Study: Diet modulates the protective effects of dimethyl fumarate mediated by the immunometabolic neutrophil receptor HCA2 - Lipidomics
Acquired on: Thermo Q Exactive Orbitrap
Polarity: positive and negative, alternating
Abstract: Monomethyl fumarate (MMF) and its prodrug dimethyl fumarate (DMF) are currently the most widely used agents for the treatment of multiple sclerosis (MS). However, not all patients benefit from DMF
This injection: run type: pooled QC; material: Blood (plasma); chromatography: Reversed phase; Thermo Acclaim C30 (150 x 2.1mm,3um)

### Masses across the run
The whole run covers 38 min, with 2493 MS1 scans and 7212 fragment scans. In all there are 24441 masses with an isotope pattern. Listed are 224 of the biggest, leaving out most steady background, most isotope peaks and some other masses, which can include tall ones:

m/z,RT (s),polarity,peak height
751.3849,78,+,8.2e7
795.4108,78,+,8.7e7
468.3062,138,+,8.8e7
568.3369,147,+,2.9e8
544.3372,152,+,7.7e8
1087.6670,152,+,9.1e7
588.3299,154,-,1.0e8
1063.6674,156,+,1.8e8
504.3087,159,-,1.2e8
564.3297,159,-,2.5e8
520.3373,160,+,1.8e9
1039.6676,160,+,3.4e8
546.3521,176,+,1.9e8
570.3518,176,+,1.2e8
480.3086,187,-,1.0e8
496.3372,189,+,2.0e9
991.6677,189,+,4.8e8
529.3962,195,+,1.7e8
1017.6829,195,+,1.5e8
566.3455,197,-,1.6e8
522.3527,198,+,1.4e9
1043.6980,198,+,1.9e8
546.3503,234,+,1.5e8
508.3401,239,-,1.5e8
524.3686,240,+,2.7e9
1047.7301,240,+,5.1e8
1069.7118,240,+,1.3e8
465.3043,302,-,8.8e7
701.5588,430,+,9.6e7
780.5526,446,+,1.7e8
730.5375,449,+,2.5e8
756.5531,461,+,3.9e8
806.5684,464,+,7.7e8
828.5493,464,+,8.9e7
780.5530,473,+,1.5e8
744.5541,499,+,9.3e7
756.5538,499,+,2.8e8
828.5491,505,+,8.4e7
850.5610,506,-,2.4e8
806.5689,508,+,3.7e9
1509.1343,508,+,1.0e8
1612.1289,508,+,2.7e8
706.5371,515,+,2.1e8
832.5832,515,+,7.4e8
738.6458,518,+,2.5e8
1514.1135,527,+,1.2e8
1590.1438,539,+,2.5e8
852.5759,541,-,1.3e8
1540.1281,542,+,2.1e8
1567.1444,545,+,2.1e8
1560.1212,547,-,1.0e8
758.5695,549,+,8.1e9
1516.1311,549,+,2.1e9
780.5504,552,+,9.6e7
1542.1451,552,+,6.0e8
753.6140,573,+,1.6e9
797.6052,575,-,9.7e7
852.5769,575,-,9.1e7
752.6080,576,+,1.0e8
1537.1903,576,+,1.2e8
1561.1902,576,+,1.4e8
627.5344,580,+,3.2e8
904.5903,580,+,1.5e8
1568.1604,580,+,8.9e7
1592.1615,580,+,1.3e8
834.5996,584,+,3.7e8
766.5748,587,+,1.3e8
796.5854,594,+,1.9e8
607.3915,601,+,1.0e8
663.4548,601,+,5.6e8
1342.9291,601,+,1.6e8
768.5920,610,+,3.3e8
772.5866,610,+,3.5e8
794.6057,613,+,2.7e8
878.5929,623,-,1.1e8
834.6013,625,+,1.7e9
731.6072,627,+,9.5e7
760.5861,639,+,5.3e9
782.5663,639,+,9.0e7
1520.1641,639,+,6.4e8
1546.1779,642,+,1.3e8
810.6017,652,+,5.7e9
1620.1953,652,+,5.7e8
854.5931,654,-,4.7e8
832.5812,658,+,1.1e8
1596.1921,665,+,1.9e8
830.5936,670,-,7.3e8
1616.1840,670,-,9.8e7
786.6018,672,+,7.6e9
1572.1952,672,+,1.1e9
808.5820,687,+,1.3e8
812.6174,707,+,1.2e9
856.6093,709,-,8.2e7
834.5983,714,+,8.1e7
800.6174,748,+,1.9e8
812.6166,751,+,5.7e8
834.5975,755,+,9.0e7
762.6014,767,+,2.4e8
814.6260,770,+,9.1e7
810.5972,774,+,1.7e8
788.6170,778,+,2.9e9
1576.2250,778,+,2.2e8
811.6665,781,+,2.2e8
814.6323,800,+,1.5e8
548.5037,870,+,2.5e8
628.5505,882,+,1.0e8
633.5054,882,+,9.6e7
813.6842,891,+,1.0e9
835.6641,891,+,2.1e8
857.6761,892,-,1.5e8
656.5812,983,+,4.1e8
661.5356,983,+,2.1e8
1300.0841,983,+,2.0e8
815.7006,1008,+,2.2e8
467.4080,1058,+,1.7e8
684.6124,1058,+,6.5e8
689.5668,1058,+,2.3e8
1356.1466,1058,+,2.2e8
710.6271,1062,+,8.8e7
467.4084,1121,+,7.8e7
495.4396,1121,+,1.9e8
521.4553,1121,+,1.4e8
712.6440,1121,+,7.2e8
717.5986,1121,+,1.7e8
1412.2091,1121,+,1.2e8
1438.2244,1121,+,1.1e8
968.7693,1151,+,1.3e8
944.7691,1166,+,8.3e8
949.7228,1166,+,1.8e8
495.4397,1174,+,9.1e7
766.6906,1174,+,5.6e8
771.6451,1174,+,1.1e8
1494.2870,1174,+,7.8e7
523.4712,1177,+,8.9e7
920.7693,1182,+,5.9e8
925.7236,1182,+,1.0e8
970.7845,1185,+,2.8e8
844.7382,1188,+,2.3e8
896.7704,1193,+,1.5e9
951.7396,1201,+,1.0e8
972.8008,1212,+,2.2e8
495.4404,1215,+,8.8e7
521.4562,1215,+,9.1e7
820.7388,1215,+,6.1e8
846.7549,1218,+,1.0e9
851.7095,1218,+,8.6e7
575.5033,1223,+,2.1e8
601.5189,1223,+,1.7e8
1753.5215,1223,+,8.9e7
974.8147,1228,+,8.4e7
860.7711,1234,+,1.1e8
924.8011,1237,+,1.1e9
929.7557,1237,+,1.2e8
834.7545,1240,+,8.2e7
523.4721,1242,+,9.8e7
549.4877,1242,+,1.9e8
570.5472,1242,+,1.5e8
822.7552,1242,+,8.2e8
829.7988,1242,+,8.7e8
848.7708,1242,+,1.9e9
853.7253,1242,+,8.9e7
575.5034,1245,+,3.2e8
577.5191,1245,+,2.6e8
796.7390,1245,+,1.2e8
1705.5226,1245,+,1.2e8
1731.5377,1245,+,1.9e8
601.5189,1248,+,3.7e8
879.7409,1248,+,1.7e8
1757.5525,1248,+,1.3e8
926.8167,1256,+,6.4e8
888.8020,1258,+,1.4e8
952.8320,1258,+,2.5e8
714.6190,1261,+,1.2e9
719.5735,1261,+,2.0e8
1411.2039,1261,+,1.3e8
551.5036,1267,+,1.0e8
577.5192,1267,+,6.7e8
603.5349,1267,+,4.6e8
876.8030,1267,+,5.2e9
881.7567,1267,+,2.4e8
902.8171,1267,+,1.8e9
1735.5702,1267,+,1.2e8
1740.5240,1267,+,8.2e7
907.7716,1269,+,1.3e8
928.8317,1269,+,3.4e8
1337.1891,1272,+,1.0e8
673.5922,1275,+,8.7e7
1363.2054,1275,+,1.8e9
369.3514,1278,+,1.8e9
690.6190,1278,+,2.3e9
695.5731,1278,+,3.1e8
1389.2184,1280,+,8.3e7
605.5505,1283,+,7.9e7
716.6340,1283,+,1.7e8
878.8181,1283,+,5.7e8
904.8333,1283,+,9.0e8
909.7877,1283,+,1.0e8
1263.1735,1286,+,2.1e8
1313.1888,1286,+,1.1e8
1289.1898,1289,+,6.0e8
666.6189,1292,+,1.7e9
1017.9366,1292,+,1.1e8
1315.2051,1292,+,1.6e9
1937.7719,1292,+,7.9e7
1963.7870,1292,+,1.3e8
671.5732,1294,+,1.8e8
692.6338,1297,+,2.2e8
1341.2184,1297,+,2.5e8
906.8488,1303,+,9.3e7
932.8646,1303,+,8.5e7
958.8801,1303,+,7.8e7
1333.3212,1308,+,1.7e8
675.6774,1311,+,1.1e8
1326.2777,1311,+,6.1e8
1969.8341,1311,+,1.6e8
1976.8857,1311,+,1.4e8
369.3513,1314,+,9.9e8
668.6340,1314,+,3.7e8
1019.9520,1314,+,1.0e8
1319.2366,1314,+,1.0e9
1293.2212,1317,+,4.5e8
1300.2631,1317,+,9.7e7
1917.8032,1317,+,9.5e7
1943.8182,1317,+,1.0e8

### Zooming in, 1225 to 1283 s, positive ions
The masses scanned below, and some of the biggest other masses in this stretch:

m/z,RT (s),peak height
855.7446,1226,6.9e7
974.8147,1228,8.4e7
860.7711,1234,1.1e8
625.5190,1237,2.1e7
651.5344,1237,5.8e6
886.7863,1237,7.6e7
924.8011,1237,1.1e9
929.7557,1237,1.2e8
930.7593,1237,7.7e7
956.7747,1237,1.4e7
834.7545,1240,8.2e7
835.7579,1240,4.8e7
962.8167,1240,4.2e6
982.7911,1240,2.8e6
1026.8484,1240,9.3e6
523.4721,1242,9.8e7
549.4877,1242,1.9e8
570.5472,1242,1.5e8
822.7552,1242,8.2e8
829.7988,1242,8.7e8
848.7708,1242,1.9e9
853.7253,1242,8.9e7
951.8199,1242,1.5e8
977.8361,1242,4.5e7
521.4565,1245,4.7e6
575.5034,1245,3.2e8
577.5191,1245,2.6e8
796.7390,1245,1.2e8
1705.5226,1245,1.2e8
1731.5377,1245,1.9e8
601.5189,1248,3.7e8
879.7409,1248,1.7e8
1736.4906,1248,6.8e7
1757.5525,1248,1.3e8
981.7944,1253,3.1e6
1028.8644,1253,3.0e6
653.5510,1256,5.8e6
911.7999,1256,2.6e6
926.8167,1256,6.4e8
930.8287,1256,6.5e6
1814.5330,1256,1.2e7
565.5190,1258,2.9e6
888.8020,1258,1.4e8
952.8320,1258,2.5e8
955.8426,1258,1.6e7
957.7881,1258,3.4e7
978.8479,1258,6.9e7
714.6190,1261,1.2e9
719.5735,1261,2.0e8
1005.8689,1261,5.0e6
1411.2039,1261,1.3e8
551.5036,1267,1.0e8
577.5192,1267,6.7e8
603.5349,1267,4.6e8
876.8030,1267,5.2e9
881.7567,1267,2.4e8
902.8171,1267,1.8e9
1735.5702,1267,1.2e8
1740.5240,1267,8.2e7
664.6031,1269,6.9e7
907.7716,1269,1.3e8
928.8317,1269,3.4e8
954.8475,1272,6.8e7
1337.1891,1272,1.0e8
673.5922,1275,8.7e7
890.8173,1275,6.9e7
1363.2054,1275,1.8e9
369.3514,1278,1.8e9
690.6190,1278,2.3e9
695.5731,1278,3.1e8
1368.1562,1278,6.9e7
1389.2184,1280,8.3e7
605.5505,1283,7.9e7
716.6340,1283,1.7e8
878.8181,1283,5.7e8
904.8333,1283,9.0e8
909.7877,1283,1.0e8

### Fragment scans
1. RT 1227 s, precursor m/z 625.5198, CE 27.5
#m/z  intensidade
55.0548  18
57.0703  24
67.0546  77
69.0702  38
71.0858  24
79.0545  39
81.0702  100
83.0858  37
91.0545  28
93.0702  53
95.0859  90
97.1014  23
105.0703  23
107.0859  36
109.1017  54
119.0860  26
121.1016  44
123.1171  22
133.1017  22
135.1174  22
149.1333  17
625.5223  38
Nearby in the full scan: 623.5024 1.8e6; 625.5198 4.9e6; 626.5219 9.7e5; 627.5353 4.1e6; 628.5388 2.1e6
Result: Ion C41H69O4+, likely [M+H-H2O]+ of C41H70O5; structure open. Estimated probability 0.90.
Peaks:
55.0548 C4H7+
57.0703 C4H9+
67.0546 C5H7+
69.0702 C5H9+
71.0858 C5H11+
79.0545 C6H7+
81.0702 C6H9+
83.0858 C6H11+
91.0545 C7H7+
93.0702 C7H9+
95.0859 C7H11+
97.1014 C7H13+
105.0703 C8H9+
107.0859 C8H11+
109.1017 C8H13+
119.0860 C9H11+
121.1016 C9H13+
123.1171 C9H15+
133.1017 C10H13+
135.1174 C10H15+
149.1333 C11H17+
625.5223 precursor

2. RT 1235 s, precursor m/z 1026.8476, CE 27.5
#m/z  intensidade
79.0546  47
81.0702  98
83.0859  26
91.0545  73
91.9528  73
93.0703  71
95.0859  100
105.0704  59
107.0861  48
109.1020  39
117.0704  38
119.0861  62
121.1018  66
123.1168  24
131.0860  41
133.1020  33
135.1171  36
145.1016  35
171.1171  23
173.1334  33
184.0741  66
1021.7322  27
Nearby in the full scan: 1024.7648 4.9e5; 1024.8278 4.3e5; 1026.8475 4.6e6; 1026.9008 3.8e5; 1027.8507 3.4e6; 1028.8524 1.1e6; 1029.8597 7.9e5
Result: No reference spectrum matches. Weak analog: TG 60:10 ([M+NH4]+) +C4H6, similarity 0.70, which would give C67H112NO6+. Formula: undetermined. Fragments with one fitting formula: 173.1334 C13H17+, 171.1171 C13H15+, 145.1016 C11H13+, 135.1171 C10H15+, 133.1020 C10H13+, 131.0860 C10H11+, 123.1168 C9H15+, 121.1018 C9H13+, 119.0861 C9H11+, 117.0704 C9H9+, 109.1020 C8H13+, 107.0861 C8H11+, 105.0704 C8H9+, 95.0859 C7H11+, 93.0703 C7H9+, 91.0545 C7H7+, 83.0859 C6H11+, 81.0702 C6H9+, 79.0546 C6H7+.

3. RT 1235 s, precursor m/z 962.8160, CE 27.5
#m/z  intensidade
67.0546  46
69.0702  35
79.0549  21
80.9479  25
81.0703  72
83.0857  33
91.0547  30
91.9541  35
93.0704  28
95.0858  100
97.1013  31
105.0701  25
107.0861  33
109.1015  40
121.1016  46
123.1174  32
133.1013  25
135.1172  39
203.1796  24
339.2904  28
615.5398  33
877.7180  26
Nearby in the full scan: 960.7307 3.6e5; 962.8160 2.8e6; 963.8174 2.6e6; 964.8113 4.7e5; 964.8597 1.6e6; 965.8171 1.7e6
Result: Ion formula probably C62H108NO6+. This scan alone may not settle the call. Estimated probability 0.73.
Peaks:
67.0546 C5H7+
69.0702 C5H9+
79.0549 C6H7+
81.0703 C6H9+
83.0857 C6H11+
91.0547 C7H7+
93.0704 C7H9+
95.0858 C7H11+
97.1013 C7H13+
105.0701 C8H9+
107.0861 C8H11+
109.1015 C8H13+
121.1016 C9H13+
123.1174 C9H15+
133.1013 C10H13+
135.1172 C10H15+
203.1796 C15H23+
339.2904 C21H39O3+
877.7180 C56H95NO6+•

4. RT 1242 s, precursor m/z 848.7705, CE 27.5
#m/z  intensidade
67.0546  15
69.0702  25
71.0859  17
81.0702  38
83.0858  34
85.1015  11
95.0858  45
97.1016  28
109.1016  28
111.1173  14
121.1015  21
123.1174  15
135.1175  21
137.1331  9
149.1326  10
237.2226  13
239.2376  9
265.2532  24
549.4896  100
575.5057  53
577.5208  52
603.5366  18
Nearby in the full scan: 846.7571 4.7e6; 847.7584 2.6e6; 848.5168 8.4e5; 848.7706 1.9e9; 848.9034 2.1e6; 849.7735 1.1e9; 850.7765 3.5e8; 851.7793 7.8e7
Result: Lipid: TG 50:2 (C53H98O6, [M+NH4]+).
Peaks:
67.0546 C5H7+
69.0702 C5H9+
71.0859 C5H11+
81.0702 C6H9+
83.0858 C6H11+
85.1015 C6H13+
95.0858 C7H11+
97.1016 C7H13+
109.1016 C8H13+
111.1173 C8H15+
121.1015 C9H13+
123.1174 C9H15+
135.1175 C10H15+
137.1331 C10H17+
149.1326 C11H17+
237.2226 C16H29O+
239.2376 C16H31O+
265.2532 C18H33O+
549.4896 C35H65O4+
575.5057 C37H67O4+
577.5208 C37H69O4+
603.5366 C39H71O4+

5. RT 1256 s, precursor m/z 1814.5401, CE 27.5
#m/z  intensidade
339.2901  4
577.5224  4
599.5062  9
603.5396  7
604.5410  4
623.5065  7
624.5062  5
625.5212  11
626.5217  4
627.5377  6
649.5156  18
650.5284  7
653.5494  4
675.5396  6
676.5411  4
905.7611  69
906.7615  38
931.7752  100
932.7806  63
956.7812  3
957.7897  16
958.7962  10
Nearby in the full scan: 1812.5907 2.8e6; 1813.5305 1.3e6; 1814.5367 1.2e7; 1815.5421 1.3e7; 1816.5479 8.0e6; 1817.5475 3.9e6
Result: Ion formula probably C118H205O12+. This ion alone may not settle the call. Some main peaks are unassigned, so the spectrum may be mixed.

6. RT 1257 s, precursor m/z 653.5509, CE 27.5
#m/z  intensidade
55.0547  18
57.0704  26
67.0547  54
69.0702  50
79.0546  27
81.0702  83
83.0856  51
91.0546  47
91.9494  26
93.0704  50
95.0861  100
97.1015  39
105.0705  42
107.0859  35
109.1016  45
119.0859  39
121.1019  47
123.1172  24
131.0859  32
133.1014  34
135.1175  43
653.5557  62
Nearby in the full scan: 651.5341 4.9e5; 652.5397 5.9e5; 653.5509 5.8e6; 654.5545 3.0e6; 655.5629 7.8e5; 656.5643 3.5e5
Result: Ion C43H73O4+, likely [M+H-H2O]+ of C43H74O5; structure open. Estimated probability 0.86.
Peaks:
55.0547 C4H7+
57.0704 C4H9+
67.0547 C5H7+
69.0702 C5H9+
79.0546 C6H7+
81.0702 C6H9+
83.0856 C6H11+
91.0546 C7H7+
93.0704 C7H9+
95.0861 C7H11+
97.1015 C7H13+
105.0705 C8H9+
107.0859 C8H11+
109.1016 C8H13+
119.0859 C9H11+
121.1019 C9H13+
123.1172 C9H15+
131.0859 C10H11+
133.1014 C10H13+
135.1175 C10H15+
653.5557 precursor

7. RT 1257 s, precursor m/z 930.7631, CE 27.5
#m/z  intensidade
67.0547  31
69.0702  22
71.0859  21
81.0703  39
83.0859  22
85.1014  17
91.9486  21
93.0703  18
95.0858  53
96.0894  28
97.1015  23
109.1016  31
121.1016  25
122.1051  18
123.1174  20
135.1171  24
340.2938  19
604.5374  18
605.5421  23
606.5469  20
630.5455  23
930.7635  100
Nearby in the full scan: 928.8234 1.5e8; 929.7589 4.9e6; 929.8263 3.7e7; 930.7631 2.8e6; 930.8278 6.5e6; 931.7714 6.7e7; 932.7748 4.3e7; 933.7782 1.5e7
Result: Ion formula probably C59H102NaO6+. The spectrum may be mixed.

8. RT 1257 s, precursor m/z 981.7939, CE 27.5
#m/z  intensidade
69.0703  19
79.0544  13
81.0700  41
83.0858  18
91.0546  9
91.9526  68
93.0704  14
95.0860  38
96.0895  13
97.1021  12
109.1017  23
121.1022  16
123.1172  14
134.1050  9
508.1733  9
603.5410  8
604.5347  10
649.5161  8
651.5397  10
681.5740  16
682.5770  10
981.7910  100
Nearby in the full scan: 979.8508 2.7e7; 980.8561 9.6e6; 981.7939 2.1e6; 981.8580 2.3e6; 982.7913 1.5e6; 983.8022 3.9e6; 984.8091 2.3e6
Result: Ion formula probably C63H106NaO6+. This ion alone may not settle the call. Estimated probability 0.60. The spectrum may be mixed.
Peaks:
69.0703 C5H9+
79.0544 C6H7+
81.0700 C6H9+
83.0858 C6H11+
91.0546 C7H7+
93.0704 C7H9+
95.0860 C7H11+
97.1021 C7H13+
109.1017 C8H13+
121.1022 C9H13+
123.1172 C9H15+
603.5410 C39H71O4+
649.5161 C41H70NaO4+
651.5397 C43H71O4+
981.7910 precursor

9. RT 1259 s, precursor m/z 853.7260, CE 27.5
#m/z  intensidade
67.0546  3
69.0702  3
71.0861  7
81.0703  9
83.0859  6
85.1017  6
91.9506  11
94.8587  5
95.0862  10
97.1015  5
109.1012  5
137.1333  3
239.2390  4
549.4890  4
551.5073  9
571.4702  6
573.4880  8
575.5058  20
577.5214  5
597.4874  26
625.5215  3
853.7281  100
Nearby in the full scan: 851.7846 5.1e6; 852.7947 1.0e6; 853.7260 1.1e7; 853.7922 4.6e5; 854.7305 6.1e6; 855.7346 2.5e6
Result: This mass peaks at the same time as that of scan 4, and together they fit one molecule, C53H98O6, as [M+NH4]+ there and [M+Na]+ here. So this ion is probably C53H98NaO6+.
Peaks:
67.0546 C5H7+
69.0702 C5H9+
71.0861 C5H11+
81.0703 C6H9+
83.0859 C6H11+
85.1017 C6H13+
95.0862 C7H11+
97.1015 C7H13+
109.1012 C8H13+
137.1333 C10H17+
239.2390 C16H31O+
551.5073 C35H67O4+
571.4702 C35H64NaO4+
597.4874 C37H66NaO4+
625.5215 C39H70NaO4+
853.7281 precursor

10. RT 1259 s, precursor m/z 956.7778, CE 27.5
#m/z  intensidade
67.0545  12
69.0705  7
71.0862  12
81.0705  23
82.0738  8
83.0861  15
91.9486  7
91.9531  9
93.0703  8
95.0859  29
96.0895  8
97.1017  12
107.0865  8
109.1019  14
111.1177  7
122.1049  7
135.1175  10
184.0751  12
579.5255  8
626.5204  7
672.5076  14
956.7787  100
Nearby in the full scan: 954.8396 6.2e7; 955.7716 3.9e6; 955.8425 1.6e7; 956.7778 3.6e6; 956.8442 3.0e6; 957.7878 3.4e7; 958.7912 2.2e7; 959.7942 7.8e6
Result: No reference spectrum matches. Formula: undetermined. Fragments with one fitting formula: 135.1175 C10H15+, 111.1177 C8H15+, 109.1019 C8H13+, 107.0865 C8H11+, 97.1017 C7H13+, 95.0859 C7H11+, 93.0703 C7H9+, 83.0861 C6H11+, 81.0705 C6H9+, 71.0862 C5H11+, 69.0705 C5H9+, 67.0545 C5H7+.

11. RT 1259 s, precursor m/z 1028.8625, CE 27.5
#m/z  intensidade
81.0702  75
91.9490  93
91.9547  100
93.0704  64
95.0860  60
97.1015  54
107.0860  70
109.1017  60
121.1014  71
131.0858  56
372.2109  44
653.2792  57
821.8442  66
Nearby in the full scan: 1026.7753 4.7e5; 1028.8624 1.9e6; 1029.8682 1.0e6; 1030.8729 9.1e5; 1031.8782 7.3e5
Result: The ion is C67H114NO6+. Estimated probability 1.00.
Peaks:
81.0702 C6H9+
93.0704 C7H9+
95.0860 C7H11+
97.1015 C7H13+
107.0860 C8H11+
109.1017 C8H13+
121.1014 C9H13+
131.0858 C10H11+
372.2109 C26H28O2+•

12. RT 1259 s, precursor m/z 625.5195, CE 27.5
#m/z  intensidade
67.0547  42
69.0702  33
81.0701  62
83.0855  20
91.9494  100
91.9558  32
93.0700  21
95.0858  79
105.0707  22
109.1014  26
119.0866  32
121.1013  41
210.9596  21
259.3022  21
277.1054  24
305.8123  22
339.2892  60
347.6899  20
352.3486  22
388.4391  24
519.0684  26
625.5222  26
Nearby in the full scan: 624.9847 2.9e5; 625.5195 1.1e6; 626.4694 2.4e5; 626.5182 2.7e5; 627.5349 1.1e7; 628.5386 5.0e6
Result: The ion is C41H69O4+. Estimated probability 0.97. Likely class: Glycerolipids. This scan alone may not settle the call.
Peaks:
67.0547 C5H7+
69.0702 C5H9+
81.0701 C6H9+
83.0855 C6H11+
93.0700 C7H9+
95.0858 C7H11+
105.0707 C8H9+
109.1014 C8H13+
119.0866 C9H11+
121.1013 C9H13+
339.2892 C21H39O3+
625.5222 precursor

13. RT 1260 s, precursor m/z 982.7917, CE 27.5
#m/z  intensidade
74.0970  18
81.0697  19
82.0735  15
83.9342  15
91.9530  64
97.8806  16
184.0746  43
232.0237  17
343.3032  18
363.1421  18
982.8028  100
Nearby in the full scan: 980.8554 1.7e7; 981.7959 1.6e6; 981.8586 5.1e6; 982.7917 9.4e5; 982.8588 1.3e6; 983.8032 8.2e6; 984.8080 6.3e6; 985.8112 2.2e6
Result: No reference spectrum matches. Formula: undetermined. Fragments with one fitting formula: 81.0697 C6H9+, 74.0970 C4H12N+. The spectrum may be mixed.

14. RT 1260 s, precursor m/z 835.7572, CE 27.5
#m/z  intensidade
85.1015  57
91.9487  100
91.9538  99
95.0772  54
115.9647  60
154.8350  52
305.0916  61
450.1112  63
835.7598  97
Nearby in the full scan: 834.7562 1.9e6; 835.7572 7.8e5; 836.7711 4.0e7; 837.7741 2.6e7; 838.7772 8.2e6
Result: Ion formula probably C52H100NO6+. What was isolated is the M+1 isotope of that ion.

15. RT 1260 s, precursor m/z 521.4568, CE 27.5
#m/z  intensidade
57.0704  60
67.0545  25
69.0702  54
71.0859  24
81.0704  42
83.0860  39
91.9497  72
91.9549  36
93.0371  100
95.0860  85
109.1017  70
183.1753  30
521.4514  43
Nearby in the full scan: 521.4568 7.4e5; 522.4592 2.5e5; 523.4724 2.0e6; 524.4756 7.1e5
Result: Ion formula probably C33H61O4+. Estimated probability 0.81.
Peaks:
57.0704 C4H9+
67.0545 C5H7+
69.0702 C5H9+
71.0859 C5H11+
81.0704 C6H9+
83.0860 C6H11+
95.0860 C7H11+
109.1017 C8H13+
183.1753 C12H23O+

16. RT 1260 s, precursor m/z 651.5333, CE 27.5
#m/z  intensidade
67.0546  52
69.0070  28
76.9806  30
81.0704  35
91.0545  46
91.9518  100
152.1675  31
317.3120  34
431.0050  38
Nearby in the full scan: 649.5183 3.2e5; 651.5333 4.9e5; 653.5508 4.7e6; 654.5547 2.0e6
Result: Ion formula probably C43H71O4+. Some main peaks are unassigned, so the spectrum may be mixed.

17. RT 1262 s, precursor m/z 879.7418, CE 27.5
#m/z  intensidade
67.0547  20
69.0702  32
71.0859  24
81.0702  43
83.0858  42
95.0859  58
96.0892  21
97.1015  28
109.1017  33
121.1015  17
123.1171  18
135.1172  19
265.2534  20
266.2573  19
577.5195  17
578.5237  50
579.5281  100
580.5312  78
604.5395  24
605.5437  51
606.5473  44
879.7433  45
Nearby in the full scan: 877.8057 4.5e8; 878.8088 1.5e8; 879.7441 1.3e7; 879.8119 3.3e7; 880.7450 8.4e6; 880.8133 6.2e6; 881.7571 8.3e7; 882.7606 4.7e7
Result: The ion is C55H100NaO6+. This scan alone may not settle the call. Estimated probability 0.95. The spectrum may be mixed.
Peaks:
67.0547 C5H7+
69.0702 C5H9+
71.0859 C5H11+
81.0702 C6H9+
83.0858 C6H11+
95.0859 C7H11+
97.1015 C7H13+
109.1017 C8H13+
121.1015 C9H13+
123.1171 C9H15+
135.1172 C10H15+
265.2534 C18H33O+
879.7433 precursor

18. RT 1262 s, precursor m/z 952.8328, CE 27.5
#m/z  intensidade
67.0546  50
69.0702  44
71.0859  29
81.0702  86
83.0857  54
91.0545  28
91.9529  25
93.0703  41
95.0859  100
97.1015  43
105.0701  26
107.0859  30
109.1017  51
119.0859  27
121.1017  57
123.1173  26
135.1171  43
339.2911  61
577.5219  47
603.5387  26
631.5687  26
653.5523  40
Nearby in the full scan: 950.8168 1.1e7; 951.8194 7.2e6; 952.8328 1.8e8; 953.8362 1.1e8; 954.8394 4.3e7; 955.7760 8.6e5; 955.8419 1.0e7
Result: Lipid: TG 58:6 (C61H106O6, [M+NH4]+).
Peaks:
67.0546 C5H7+
69.0702 C5H9+
71.0859 C5H11+
81.0702 C6H9+
83.0857 C6H11+
91.0545 C7H7+
93.0703 C7H9+
95.0859 C7H11+
97.1015 C7H13+
105.0701 C8H9+
107.0859 C8H11+
109.1017 C8H13+
119.0859 C9H11+
121.1017 C9H13+
123.1173 C9H15+
135.1171 C10H15+
339.2911 C21H39O3+
577.5219 C37H69O4+
603.5387 C39H71O4+
631.5687 C41H75O4+
653.5523 C43H73O4+

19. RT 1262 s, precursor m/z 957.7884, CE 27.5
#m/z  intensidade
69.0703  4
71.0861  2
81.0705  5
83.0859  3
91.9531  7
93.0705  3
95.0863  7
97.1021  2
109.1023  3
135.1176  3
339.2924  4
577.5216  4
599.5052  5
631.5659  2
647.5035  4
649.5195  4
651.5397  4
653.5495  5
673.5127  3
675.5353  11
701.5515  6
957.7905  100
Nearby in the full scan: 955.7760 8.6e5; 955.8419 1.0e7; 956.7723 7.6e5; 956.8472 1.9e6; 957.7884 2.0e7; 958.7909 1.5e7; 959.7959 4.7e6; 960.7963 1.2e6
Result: Appears at about the same time as scan 18, and together they fit one molecule, C61H106O6, as [M+NH4]+ there and [M+Na]+ here. That would make the ion C61H106NaO6+.
Peaks:
69.0703 C5H9+
71.0861 C5H11+
81.0705 C6H9+
83.0859 C6H11+
93.0705 C7H9+
95.0863 C7H11+
97.1021 C7H13+
109.1023 C8H13+
135.1176 C10H15+
339.2924 C21H39O3+
651.5397 C43H71O4+
701.5515 C45H74NaO4+
957.7905 precursor

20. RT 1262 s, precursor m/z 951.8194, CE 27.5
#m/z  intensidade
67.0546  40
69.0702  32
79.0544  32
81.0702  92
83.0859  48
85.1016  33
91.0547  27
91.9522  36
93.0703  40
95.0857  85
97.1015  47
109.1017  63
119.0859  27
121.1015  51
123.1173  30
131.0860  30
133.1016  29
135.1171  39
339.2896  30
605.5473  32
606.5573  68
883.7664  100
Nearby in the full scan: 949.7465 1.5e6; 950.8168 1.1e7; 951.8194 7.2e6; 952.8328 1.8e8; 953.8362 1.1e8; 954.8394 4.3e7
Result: Ion formula probably C61H108NO6+. What was isolated is the M+1 isotope of that ion. Estimated probability 0.67.

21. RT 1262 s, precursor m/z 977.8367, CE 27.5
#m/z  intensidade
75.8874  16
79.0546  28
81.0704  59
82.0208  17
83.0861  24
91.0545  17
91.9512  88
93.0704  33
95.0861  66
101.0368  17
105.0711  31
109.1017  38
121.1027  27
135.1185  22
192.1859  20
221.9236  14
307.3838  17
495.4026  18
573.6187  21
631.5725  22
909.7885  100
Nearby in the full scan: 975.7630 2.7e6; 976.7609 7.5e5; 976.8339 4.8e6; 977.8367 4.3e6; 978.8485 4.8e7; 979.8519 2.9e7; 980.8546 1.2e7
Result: Ion formula probably C63H110NO6+. What was isolated is the M+1 isotope of that ion. Estimated probability 0.80.

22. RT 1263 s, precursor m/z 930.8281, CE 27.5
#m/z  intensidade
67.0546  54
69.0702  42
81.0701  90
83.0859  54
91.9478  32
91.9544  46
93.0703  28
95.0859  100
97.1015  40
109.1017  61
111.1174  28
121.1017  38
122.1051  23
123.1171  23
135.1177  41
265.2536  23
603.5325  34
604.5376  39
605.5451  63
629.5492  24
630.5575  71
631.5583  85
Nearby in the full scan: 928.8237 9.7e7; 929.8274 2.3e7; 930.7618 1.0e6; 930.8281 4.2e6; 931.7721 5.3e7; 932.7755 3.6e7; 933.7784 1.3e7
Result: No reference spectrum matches. Formula: undetermined. Fragments with one fitting formula: 135.1177 C10H15+, 123.1171 C9H15+, 121.1017 C9H13+, 111.1174 C8H15+, 109.1017 C8H13+, 97.1015 C7H13+, 95.0859 C7H11+, 93.0703 C7H9+, 83.0859 C6H11+, 81.0701 C6H9+, 69.0702 C5H9+, 67.0546 C5H7+.

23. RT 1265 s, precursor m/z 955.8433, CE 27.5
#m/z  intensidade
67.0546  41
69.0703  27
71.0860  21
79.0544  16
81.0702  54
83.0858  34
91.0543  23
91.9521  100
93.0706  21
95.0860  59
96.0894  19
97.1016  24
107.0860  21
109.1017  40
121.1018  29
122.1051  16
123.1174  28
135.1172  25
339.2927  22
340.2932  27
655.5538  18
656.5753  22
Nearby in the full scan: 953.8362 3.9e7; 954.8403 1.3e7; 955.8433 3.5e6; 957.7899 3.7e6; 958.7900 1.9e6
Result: The ion is C60H111N2O6+. This ion alone may not settle the call. Estimated probability 0.96.
Peaks:
67.0546 C5H7+
69.0703 C5H9+
71.0860 C5H11+
79.0544 C6H7+
81.0702 C6H9+
83.0858 C6H11+
91.0543 C7H7+
93.0706 C7H9+
95.0860 C7H11+
97.1016 C7H13+
107.0860 C8H11+
109.1017 C8H13+
121.1018 C9H13+
123.1174 C9H15+
135.1172 C10H15+
655.5538 C42H73NO4+•

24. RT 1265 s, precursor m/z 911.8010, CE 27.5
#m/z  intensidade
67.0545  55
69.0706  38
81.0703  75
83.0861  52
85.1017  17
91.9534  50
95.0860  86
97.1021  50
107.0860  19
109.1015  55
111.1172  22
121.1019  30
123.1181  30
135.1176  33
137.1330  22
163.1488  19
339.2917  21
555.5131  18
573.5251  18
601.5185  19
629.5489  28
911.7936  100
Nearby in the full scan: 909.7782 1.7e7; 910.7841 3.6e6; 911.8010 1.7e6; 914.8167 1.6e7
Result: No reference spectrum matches. Formula: undetermined. Fragments with one fitting formula: 163.1488 C12H19+, 137.1330 C10H17+, 135.1176 C10H15+, 123.1181 C9H15+, 121.1019 C9H13+, 111.1172 C8H15+, 109.1015 C8H13+, 107.0860 C8H11+, 97.1021 C7H13+, 95.0860 C7H11+, 85.1017 C6H13+, 83.0861 C6H11+, 81.0703 C6H9+, 69.0706 C5H9+, 67.0545 C5H7+.

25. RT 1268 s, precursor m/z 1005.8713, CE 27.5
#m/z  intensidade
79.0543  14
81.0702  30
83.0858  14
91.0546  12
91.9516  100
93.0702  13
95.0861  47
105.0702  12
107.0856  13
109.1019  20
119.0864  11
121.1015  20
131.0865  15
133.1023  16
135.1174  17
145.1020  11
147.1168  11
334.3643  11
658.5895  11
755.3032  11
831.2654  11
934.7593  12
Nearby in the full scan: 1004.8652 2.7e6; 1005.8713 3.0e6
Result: Ion formula probably C65H114NO6+. Estimated probability 0.90. Likely class: Glycerolipids. What was isolated is the M+1 isotope of that ion.

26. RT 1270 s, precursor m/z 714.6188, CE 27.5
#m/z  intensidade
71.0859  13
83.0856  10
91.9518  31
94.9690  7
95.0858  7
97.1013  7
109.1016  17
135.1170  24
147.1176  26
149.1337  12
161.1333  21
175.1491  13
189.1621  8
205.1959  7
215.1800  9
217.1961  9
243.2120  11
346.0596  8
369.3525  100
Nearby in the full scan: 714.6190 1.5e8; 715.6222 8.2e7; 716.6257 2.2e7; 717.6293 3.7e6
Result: CE 22:6, C49H76O2, [M+NH4]+; cholesteryl ester by its class-specific fragments.
Peaks:
71.0859 C5H11+
83.0856 C6H11+
95.0858 C7H11+
97.1013 C7H13+
109.1016 C8H13+
135.1170 C10H15+
147.1176 C11H15+
149.1337 C11H17+
161.1333 C12H17+
175.1491 C13H19+
205.1959 C15H25+
215.1800 C16H23+
217.1961 C16H25+
243.2120 C18H27+
369.3525 C27H45+

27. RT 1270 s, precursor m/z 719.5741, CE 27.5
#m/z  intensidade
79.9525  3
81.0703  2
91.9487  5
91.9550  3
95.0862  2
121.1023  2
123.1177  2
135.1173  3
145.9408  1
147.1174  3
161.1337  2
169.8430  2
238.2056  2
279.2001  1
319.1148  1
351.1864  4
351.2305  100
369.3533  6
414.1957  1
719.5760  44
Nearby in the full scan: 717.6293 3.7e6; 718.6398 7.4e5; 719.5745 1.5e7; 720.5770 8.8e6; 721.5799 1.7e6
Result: Appears at about the same time as scan 26, and together they fit one molecule, C49H76O2, as [M+NH4]+ there and [M+Na]+ here. Probably CE 22:6, C49H76O2, as [M+Na]+. Estimated probability 0.76.
Peaks:
351.2305 C22H32NaO2+
369.3533 C27H45+
719.5760 precursor

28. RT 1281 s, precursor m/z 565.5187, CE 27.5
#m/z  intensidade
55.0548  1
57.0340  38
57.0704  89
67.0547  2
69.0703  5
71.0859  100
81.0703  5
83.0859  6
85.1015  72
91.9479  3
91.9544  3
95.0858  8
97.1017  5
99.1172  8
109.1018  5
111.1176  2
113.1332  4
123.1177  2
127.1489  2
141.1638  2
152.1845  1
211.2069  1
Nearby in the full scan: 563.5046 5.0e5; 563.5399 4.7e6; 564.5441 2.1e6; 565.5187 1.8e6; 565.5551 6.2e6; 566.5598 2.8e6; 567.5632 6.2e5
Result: Ion formula probably C36H69O4+. The spectrum may be mixed.
Peaks:
57.0340 C3H5O+
57.0704 C4H9+
69.0703 C5H9+
71.0859 C5H11+
81.0703 C6H9+
83.0859 C6H11+
85.1015 C6H13+
95.0858 C7H11+
97.1017 C7H13+
99.1172 C7H15+
109.1018 C8H13+

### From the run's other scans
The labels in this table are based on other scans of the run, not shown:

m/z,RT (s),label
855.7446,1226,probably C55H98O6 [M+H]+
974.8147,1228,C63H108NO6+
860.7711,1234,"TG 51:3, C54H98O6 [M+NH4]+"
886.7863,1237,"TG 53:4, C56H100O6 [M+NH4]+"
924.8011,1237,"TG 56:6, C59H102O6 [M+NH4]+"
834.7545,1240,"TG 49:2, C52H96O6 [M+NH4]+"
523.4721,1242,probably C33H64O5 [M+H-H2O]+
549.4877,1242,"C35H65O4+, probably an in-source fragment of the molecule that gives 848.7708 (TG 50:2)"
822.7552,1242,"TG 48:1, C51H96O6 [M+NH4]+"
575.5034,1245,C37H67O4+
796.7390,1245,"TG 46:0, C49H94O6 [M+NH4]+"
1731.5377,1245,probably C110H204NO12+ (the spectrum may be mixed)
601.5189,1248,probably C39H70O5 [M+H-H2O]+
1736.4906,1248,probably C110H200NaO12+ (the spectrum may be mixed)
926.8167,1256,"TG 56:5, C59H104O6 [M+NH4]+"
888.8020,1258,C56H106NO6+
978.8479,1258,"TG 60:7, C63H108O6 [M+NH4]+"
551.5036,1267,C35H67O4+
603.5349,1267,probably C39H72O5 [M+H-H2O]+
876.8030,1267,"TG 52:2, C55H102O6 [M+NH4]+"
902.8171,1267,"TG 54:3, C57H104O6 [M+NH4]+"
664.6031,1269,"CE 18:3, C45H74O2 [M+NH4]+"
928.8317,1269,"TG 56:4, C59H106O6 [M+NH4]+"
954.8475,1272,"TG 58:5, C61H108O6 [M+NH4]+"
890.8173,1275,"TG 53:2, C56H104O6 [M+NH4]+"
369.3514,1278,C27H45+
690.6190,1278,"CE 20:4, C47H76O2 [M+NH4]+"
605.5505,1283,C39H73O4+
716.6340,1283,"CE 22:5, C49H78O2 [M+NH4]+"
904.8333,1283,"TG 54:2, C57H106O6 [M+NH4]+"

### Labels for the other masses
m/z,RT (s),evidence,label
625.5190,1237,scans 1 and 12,probably C41H70O5 [M+H-H2O]+
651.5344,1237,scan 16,tentatively C43H71O4+ (the spectrum may be mixed)
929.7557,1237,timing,probably [M+Na]+ of the molecule that gives 924.8011 (TG 56:6)
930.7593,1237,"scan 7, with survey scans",probably an isotope peak of 929.7557
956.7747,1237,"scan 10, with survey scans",probably an isotope peak of 955.7709
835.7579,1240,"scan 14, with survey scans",probably an isotope peak of 834.7545
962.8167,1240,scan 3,tentatively C62H108NO6+
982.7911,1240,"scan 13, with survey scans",probably an isotope peak of 981.7859
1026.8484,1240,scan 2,unassigned
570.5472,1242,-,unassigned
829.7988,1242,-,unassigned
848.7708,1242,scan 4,"TG 50:2, C53H98O6 [M+NH4]+"
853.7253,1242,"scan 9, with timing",probably [M+Na]+ of the molecule that gives 848.7708 (TG 50:2)
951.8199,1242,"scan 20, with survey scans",probably an isotope peak of 950.8157
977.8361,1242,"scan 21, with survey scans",probably an isotope peak of 976.8315
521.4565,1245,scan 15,tentatively C33H61O4+
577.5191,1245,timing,probably an in-source fragment of the molecule that gives 848.7708 (TG 50:2)
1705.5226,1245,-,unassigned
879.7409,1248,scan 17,probably C55H100NaO6+ (the spectrum may be mixed)
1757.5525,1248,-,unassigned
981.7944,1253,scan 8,tentatively C63H106NaO6+ (the spectrum may be mixed)
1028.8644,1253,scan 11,C67H114NO6+
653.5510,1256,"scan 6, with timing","C43H73O4+, probably an in-source fragment of the molecule that gives 952.8320 (TG 58:6)"
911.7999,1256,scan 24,unassigned
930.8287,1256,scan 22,unassigned
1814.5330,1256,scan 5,tentatively C118H205O12+ (the spectrum may be mixed)
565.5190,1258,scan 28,tentatively C36H69O4+ (the spectrum may be mixed)
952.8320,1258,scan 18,"TG 58:6, C61H106O6 [M+NH4]+"
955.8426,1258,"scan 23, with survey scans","probably an isotope peak of 952.8320, and not the ion that its scan alone suggests"
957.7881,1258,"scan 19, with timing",probably [M+Na]+ of the molecule that gives 952.8320 (TG 58:6)
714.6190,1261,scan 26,"CE 22:6, C49H76O2 [M+NH4]+"
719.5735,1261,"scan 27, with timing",probably [M+Na]+ of the molecule that gives 714.6190 (CE 22:6)
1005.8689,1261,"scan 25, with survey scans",probably an isotope peak of 1004.8627
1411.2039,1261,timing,probably [2M+NH4]+ of the molecule that gives 714.6190 (CE 22:6)
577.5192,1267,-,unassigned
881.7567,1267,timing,probably [M+Na]+ of the molecule that gives 876.8030 (TG 52:2)
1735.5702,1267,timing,probably [2M+NH4]+ of the molecule that gives 876.8030 (TG 52:2)
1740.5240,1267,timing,probably [2M+Na]+ of the molecule that gives 876.8030 (TG 52:2)
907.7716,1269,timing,probably [M+Na]+ of the molecule that gives 902.8171 (TG 54:3)
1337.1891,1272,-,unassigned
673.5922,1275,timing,probably [M+H]+ of the molecule that gives 690.6190 (CE 20:4)
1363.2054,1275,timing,probably [2M+NH4]+ of the molecule that gives 690.6190 (CE 20:4)
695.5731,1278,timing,probably [M+Na]+ of the molecule that gives 690.6190 (CE 20:4)
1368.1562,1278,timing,probably [2M+Na]+ of the molecule that gives 690.6190 (CE 20:4)
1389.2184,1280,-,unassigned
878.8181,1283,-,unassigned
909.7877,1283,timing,probably [M+Na]+ of the molecule that gives 904.8333 (TG 54:2)

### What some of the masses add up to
- At 1237 s, 2 masses probably come from one molecule, TG 56:6 (C59H102O6): 924.8011 [M+NH4]+ and 929.7557 [M+Na]+.
- At 1242 s, 4 masses probably come from one molecule, TG 50:2 (C53H98O6): 848.7708 [M+NH4]+, 853.7253 [M+Na]+, 549.4877 fragment and 577.5191 fragment.
- At 1258 s, 3 masses probably come from one molecule, TG 58:6 (C61H106O6): 952.8320 [M+NH4]+, 957.7881 [M+Na]+ and 653.5510 fragment.
- At 1261 s, 3 masses probably come from one molecule, CE 22:6 (C49H76O2): 714.6190 [M+NH4]+, 719.5735 [M+Na]+ and 1411.2039 [2M+NH4]+.
- At 1267 s, 4 masses probably come from one molecule, TG 52:2 (C55H102O6): 876.8030 [M+NH4]+, 881.7567 [M+Na]+, 1740.5240 [2M+Na]+ and 1735.5702 [2M+NH4]+.
- At 1267 s, 2 masses probably come from one molecule, TG 54:3 (C57H104O6): 902.8171 [M+NH4]+ and 907.7716 [M+Na]+.
- At 1278 s, 5 masses probably come from one molecule, CE 20:4 (C47H76O2): 690.6190 [M+NH4]+, 673.5922 [M+H]+, 695.5731 [M+Na]+, 1368.1562 [2M+Na]+ and 1363.2054 [2M+NH4]+.
- At 1283 s, 2 masses probably come from one molecule, TG 54:2 (C57H106O6): 904.8333 [M+NH4]+ and 909.7877 [M+Na]+.